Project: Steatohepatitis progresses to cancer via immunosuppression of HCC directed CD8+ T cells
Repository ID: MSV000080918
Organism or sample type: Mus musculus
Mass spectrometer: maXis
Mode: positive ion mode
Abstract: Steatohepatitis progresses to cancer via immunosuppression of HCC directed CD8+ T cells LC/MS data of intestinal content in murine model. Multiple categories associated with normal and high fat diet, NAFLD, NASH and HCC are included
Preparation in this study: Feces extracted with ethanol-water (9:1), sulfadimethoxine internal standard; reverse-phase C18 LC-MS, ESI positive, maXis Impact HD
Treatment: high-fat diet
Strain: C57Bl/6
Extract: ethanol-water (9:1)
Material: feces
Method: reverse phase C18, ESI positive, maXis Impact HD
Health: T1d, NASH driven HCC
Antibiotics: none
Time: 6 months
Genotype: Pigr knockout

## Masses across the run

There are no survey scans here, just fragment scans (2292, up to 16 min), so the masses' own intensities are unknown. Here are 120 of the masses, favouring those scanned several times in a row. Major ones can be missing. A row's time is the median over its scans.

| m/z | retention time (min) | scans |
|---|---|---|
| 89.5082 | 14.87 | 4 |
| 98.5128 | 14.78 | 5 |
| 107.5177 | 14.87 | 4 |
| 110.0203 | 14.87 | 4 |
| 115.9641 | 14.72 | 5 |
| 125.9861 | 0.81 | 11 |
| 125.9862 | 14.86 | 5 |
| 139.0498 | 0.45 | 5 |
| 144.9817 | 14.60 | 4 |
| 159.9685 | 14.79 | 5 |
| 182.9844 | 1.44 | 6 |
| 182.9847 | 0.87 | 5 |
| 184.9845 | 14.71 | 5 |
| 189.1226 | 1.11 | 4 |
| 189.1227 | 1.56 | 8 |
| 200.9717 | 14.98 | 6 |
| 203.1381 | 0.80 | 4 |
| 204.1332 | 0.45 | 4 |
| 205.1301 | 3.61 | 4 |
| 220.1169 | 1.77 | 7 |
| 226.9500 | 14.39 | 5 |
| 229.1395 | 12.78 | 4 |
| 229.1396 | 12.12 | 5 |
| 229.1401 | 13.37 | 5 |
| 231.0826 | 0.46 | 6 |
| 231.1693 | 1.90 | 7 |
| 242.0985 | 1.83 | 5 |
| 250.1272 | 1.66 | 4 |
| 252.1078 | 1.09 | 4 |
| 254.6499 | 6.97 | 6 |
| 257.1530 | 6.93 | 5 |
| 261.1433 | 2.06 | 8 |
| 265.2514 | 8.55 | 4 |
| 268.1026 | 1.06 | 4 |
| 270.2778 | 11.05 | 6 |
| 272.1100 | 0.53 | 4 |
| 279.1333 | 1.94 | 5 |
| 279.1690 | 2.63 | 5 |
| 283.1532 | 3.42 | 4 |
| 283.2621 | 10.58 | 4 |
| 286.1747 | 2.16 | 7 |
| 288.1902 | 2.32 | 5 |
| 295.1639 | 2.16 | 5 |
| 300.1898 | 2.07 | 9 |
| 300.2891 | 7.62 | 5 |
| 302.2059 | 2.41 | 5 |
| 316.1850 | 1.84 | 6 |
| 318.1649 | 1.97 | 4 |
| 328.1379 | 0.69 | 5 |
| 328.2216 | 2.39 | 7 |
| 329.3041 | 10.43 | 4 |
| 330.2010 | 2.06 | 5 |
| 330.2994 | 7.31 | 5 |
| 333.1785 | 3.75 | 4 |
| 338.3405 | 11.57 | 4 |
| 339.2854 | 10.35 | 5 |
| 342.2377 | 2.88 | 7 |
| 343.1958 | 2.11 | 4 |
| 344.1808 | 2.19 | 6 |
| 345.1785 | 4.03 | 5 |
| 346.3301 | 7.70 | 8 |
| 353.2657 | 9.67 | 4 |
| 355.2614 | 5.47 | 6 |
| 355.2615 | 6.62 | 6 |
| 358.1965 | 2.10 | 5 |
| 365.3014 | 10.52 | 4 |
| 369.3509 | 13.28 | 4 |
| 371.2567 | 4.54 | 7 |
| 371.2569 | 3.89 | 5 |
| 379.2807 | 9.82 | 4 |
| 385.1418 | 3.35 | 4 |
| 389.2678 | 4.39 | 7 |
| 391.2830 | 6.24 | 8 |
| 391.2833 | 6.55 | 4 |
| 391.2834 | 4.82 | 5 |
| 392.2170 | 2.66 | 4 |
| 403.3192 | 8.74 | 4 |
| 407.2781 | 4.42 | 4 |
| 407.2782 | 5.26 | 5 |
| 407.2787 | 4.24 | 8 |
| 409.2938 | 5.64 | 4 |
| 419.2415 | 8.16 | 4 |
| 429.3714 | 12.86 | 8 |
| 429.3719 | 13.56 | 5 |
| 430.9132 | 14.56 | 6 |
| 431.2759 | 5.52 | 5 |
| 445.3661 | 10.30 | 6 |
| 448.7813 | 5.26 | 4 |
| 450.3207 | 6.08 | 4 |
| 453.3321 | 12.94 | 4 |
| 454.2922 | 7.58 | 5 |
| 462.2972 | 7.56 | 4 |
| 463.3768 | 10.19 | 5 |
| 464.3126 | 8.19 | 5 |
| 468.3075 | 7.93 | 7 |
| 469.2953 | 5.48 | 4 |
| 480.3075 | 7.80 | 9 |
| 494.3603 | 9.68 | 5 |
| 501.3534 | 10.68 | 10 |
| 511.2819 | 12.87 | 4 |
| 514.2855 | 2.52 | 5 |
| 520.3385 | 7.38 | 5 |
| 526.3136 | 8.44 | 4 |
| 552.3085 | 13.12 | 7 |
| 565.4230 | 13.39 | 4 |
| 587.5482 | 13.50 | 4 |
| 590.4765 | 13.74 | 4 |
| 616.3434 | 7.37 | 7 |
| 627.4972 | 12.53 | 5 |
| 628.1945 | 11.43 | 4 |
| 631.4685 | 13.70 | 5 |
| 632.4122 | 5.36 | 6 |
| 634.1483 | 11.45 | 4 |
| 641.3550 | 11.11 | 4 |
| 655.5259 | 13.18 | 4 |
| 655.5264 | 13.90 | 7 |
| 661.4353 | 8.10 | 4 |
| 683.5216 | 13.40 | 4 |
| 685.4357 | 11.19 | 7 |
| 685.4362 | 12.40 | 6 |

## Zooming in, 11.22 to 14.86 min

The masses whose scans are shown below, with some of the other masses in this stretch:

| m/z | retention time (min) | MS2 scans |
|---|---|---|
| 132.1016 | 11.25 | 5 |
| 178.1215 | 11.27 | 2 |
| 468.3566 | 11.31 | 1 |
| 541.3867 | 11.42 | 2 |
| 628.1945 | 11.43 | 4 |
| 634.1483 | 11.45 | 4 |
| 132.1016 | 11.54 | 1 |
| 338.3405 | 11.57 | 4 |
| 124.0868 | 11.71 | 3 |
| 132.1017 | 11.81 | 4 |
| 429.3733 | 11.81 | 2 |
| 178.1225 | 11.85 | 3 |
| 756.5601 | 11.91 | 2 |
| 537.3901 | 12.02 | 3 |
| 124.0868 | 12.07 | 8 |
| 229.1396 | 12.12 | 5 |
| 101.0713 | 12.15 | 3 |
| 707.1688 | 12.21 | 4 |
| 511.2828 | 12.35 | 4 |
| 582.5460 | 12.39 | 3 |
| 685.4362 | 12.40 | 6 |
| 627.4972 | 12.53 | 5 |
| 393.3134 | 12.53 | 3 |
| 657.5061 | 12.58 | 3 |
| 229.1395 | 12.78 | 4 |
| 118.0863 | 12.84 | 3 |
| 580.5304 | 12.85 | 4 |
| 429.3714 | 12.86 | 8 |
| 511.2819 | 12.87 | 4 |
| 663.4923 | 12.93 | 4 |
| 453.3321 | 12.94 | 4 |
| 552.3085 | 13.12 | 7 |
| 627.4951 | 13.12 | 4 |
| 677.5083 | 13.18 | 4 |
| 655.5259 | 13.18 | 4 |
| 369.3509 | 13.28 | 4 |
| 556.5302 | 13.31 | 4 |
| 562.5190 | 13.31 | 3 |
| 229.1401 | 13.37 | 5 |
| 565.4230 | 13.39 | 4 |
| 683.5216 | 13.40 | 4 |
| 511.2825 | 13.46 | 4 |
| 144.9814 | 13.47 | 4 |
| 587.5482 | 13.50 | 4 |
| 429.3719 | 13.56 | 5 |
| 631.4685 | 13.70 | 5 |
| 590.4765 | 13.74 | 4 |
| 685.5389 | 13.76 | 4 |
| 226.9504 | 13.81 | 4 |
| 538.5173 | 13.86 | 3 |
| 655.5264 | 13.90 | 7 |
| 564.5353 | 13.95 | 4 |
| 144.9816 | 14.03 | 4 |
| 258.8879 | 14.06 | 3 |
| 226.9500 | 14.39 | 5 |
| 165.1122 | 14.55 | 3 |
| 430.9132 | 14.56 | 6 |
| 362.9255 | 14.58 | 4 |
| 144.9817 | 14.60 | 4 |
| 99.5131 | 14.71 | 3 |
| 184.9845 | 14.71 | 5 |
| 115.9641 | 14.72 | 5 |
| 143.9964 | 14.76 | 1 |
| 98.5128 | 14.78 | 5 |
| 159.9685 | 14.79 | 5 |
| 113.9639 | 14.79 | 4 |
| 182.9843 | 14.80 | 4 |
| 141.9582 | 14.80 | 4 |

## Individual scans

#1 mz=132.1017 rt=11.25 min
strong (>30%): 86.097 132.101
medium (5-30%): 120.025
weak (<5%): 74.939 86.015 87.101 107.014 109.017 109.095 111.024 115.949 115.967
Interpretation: Likely formula C6H13NO2 ([M+H]+, ion C6H14NO2+). Class: Carboxylic acids and derivatives. This scan alone may not settle the call.
Ranked candidates for C6H13NO2 [M+H]+: Leucine, CC(C)CC(N)C(=O)O (39%); Isoleucine, CCC(C)C(N)C(=O)O (11%); not listed (50%)
Assigned peaks: 86.097 C5H12N+; 132.101 precursor

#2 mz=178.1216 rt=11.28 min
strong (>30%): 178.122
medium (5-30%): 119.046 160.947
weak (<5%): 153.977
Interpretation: The ion is C11H16NO+. This scan alone may not settle the call.

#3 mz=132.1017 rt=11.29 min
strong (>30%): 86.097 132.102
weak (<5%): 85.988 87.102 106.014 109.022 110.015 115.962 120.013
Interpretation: Tentatively Leucine, CC(C)CC(N)C(=O)O or a related isomer (C6H13NO2, [M+H]+). This scan alone may not settle the call.
Assigned peaks: 86.097 C5H12N+; 132.102 precursor

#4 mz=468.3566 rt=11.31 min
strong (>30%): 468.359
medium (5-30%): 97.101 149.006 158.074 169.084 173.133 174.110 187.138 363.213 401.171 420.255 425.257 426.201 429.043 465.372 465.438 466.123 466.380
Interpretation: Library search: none. No confident formula. Fragments with one fitting formula: 173.133 C13H17+, 97.101 C7H13+.

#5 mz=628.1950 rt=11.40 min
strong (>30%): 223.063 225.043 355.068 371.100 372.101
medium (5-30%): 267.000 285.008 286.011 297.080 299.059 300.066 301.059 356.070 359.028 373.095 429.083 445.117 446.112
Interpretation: Reads as siloxane background ion.

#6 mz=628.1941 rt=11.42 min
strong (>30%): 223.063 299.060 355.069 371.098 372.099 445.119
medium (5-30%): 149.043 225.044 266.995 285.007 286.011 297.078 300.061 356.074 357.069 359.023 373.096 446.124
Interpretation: Reads as siloxane background ion.

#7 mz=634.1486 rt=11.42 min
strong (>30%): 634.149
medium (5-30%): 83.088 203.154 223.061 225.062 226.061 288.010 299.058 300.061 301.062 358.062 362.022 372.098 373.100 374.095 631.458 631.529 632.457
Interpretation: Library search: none. No confident formula.

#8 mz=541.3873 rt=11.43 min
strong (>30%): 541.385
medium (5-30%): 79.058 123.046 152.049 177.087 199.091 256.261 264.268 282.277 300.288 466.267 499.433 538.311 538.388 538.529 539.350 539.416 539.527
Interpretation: Best ion formula, uncertain: C34H53O5+. This scan alone may not settle the call.

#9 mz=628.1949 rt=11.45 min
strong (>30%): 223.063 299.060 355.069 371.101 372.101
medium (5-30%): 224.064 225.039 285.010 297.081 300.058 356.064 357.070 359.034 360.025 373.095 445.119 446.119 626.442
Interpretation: Reads as siloxane background ion.

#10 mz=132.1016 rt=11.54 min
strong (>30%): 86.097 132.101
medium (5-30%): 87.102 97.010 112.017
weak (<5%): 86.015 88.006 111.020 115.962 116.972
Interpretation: Likely formula C6H13NO2 ([M+H]+, ion C6H14NO2+). Class: Carboxylic acids and derivatives. This scan alone may not settle the call.
Ranked candidates for C6H13NO2 [M+H]+: Leucine, CC(C)CC(N)C(=O)O (47%); Isoleucine, CCC(C)C(N)C(=O)O (6%); not listed (47%)
Assigned peaks: 86.097 C5H12N+; 132.101 precursor

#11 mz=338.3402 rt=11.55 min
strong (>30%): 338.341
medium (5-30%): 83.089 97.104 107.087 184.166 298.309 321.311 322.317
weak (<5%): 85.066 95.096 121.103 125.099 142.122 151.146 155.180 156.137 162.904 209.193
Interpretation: Best ion formula, uncertain: C22H44NO+.

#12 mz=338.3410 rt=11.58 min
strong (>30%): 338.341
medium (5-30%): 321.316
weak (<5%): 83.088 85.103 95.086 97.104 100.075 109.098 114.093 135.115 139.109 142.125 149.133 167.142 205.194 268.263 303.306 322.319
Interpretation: Likely formula C22H43NO ([M+H]+, ion C22H44NO+).
Assigned peaks: 95.086 C7H11+; 100.075 C5H10NO+; 149.133 C11H17+; 167.142 C11H19O+; 268.263 C17H34NO+; 303.306 C22H39+; 321.316 C22H41O+; 338.341 precursor

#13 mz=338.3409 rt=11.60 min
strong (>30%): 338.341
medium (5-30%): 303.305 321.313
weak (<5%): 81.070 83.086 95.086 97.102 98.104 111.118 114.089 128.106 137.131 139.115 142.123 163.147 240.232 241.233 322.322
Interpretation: Probably FA 22:1 amide, C22H43NO, as [M+H]+.
Assigned peaks: 81.070 C6H9+; 83.086 C6H11+; 95.086 C7H11+; 97.102 C7H13+; 111.118 C8H15+; 128.106 C7H14NO+; 142.123 C8H16NO+; 163.147 C12H19+; 240.232 C15H30NO+; 303.305 C22H39+; 321.313 C22H41O+; 338.341 precursor

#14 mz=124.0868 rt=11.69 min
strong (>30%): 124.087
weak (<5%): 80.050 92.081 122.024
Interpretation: The ion is C6H10N3+. This scan alone may not settle the call.

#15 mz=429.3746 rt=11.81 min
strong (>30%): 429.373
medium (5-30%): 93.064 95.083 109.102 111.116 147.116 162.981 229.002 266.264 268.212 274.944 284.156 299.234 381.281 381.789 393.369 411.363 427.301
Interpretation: Best ion formula, uncertain: C29H49O2+. This scan alone may not settle the call.

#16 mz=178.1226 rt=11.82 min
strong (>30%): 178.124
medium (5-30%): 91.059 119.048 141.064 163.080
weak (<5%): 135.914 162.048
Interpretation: Best ion formula, uncertain: C11H16NO+.

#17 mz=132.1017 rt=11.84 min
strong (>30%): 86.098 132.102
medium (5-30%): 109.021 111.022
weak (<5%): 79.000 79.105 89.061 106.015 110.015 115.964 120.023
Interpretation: Likely formula C6H13NO2 ([M+H]+, ion C6H14NO2+). Class: Carboxylic acids and derivatives. This scan alone may not settle the call.
Ranked candidates for C6H13NO2 [M+H]+: Leucine, CC(C)CC(N)C(=O)O (16%); Isoleucine, CCC(C)C(N)C(=O)O (4%); not listed (80%)
Assigned peaks: 86.098 C5H12N+; 132.102 precursor

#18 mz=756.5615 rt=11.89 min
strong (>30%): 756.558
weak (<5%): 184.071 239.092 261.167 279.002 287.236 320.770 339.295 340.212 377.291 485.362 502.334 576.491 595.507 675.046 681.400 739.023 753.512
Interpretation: Best ion formula, uncertain: C41H79N3O7P+. This scan alone may not settle the call.

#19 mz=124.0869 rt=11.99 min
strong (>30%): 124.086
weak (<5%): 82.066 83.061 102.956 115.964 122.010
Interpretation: The ion is C6H10N3+.

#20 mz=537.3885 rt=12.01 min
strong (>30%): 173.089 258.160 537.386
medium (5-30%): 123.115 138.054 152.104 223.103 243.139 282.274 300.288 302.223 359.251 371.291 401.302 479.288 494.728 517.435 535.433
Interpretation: Best ion formula, uncertain: C33H54NaO4+. Another ion of the same compound would help confirm this.

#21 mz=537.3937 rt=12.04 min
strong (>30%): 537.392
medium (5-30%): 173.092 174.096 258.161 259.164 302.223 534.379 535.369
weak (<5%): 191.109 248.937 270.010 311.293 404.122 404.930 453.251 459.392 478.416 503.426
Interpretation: Best ion formula, uncertain: C33H54NaO4+. Another ion of the same compound would help confirm this.

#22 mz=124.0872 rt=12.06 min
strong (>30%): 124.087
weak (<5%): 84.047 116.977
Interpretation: Best ion formula, uncertain: C6H10N3+. This scan alone may not settle the call.

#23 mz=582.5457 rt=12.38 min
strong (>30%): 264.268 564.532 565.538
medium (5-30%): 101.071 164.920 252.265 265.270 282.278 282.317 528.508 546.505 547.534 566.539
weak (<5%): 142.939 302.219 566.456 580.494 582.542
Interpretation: Likely formula C36H71NO4 ([M+H]+, ion C36H72NO4+). Class: Sphingolipids.
Assigned peaks: 264.268 C18H34N+; 282.278 C18H36NO+; 282.317 C19H40N+; 564.532 C36H70NO3+; 582.542 precursor

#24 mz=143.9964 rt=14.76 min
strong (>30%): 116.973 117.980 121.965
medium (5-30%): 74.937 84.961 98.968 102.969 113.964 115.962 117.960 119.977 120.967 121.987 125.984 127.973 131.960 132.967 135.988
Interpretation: Reads as inorganic or metal-containing ion. This scan alone may not settle the call.

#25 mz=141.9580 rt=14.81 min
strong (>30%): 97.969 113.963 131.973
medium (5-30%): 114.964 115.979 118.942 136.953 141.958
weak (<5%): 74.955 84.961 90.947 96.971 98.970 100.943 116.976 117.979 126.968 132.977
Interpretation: Reads as inorganic or metal-containing ion.

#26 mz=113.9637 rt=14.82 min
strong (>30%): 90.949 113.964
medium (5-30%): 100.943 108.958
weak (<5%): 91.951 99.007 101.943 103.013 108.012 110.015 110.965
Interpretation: Likely iron adduct ion: FeC2H4NO+.

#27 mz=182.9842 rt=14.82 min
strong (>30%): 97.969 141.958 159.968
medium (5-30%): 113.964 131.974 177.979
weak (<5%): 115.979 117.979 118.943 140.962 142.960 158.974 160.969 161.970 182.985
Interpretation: Reads as inorganic or metal-containing ion.

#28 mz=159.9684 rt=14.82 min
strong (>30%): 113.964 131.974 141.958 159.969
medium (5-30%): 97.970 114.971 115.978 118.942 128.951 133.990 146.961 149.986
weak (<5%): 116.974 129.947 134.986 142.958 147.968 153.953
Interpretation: Reads as inorganic or metal-containing ion.

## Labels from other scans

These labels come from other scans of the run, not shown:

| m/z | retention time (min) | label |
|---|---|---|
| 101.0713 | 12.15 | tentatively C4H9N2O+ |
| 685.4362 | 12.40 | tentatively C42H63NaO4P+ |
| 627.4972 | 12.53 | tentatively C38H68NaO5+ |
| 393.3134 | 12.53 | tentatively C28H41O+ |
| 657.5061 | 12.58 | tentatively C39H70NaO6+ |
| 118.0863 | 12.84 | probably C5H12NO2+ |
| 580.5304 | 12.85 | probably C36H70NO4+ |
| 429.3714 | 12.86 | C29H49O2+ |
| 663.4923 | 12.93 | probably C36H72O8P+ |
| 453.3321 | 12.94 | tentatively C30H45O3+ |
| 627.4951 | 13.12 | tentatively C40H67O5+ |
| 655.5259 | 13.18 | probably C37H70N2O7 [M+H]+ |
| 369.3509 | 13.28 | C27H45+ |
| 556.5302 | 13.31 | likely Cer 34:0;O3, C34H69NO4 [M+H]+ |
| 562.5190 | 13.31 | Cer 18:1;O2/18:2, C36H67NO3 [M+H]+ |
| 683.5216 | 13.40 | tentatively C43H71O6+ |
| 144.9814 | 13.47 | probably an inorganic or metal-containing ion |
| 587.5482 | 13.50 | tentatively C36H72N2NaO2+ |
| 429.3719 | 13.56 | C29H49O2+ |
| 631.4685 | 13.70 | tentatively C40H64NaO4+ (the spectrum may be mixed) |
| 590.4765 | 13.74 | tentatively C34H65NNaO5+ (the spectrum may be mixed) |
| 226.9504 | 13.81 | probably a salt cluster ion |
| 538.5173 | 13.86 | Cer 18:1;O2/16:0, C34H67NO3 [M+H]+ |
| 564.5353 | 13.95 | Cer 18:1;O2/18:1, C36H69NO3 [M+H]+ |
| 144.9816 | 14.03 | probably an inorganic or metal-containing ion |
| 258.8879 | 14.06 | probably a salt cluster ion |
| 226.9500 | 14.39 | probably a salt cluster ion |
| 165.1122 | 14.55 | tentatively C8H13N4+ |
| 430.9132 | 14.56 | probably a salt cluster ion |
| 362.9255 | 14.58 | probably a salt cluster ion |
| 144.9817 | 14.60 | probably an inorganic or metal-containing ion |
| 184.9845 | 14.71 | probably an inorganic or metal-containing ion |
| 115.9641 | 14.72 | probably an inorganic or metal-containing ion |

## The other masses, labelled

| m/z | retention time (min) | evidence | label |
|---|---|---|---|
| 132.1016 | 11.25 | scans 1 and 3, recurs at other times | tentatively Leucine or an isomer, C6H13NO2 [M+H]+ (perhaps background, or a peak's tail) |
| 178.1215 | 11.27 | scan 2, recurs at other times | probably C11H16NO+ (perhaps background, or a peak's tail) |
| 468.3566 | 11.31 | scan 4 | unknown |
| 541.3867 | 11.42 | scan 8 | tentatively C34H53O5+ |
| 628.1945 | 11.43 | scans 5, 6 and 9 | probably a siloxane background ion |
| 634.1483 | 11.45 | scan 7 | unknown |
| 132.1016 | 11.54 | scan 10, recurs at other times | probably C6H13NO2 [M+H]+ (perhaps background, or a peak's tail) |
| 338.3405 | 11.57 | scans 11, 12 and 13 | likely FA 22:1 amide, C22H43NO [M+H]+, usually a lab contaminant |
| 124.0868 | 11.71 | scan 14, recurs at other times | probably C6H10N3+ (perhaps background, or a peak's tail) |
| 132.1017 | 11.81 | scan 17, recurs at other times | probably C6H13NO2 [M+H]+ (perhaps background, or a peak's tail) |
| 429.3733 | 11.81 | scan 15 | tentatively C29H49O2+ |
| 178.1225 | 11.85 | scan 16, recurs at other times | tentatively C11H16NO+ (perhaps background, or a peak's tail) |
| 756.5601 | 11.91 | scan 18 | tentatively C41H79N3O7P+ |
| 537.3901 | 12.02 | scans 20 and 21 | tentatively C33H54NaO4+ |
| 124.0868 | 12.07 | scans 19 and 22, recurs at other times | probably C6H10N3+ (perhaps background, or a peak's tail) |
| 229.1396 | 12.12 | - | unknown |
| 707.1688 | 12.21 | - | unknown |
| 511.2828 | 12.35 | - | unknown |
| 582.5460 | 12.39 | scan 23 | probably C36H71NO4 [M+H]+ |
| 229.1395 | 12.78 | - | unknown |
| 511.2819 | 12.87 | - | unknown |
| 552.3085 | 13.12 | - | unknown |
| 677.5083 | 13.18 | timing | probably [M+Na]+ of the molecule that gives 655.5259 (C37H70N2O7) |
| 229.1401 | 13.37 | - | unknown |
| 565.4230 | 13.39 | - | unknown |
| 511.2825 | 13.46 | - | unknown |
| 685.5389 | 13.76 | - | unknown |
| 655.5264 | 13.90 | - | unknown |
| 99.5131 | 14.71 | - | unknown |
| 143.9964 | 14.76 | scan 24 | probably an inorganic or metal-containing ion |
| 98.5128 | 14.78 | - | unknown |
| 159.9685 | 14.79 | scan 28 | probably an inorganic or metal-containing ion |
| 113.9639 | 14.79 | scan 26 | probably an iron adduct ion |
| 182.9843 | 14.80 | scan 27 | probably an inorganic or metal-containing ion |
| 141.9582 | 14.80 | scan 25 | probably an inorganic or metal-containing ion |

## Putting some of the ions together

- At 13.18 min, 2 masses probably come from one molecule, C37H70N2O7: 655.5259 [M+H]+ and 677.5083 [M+Na]+.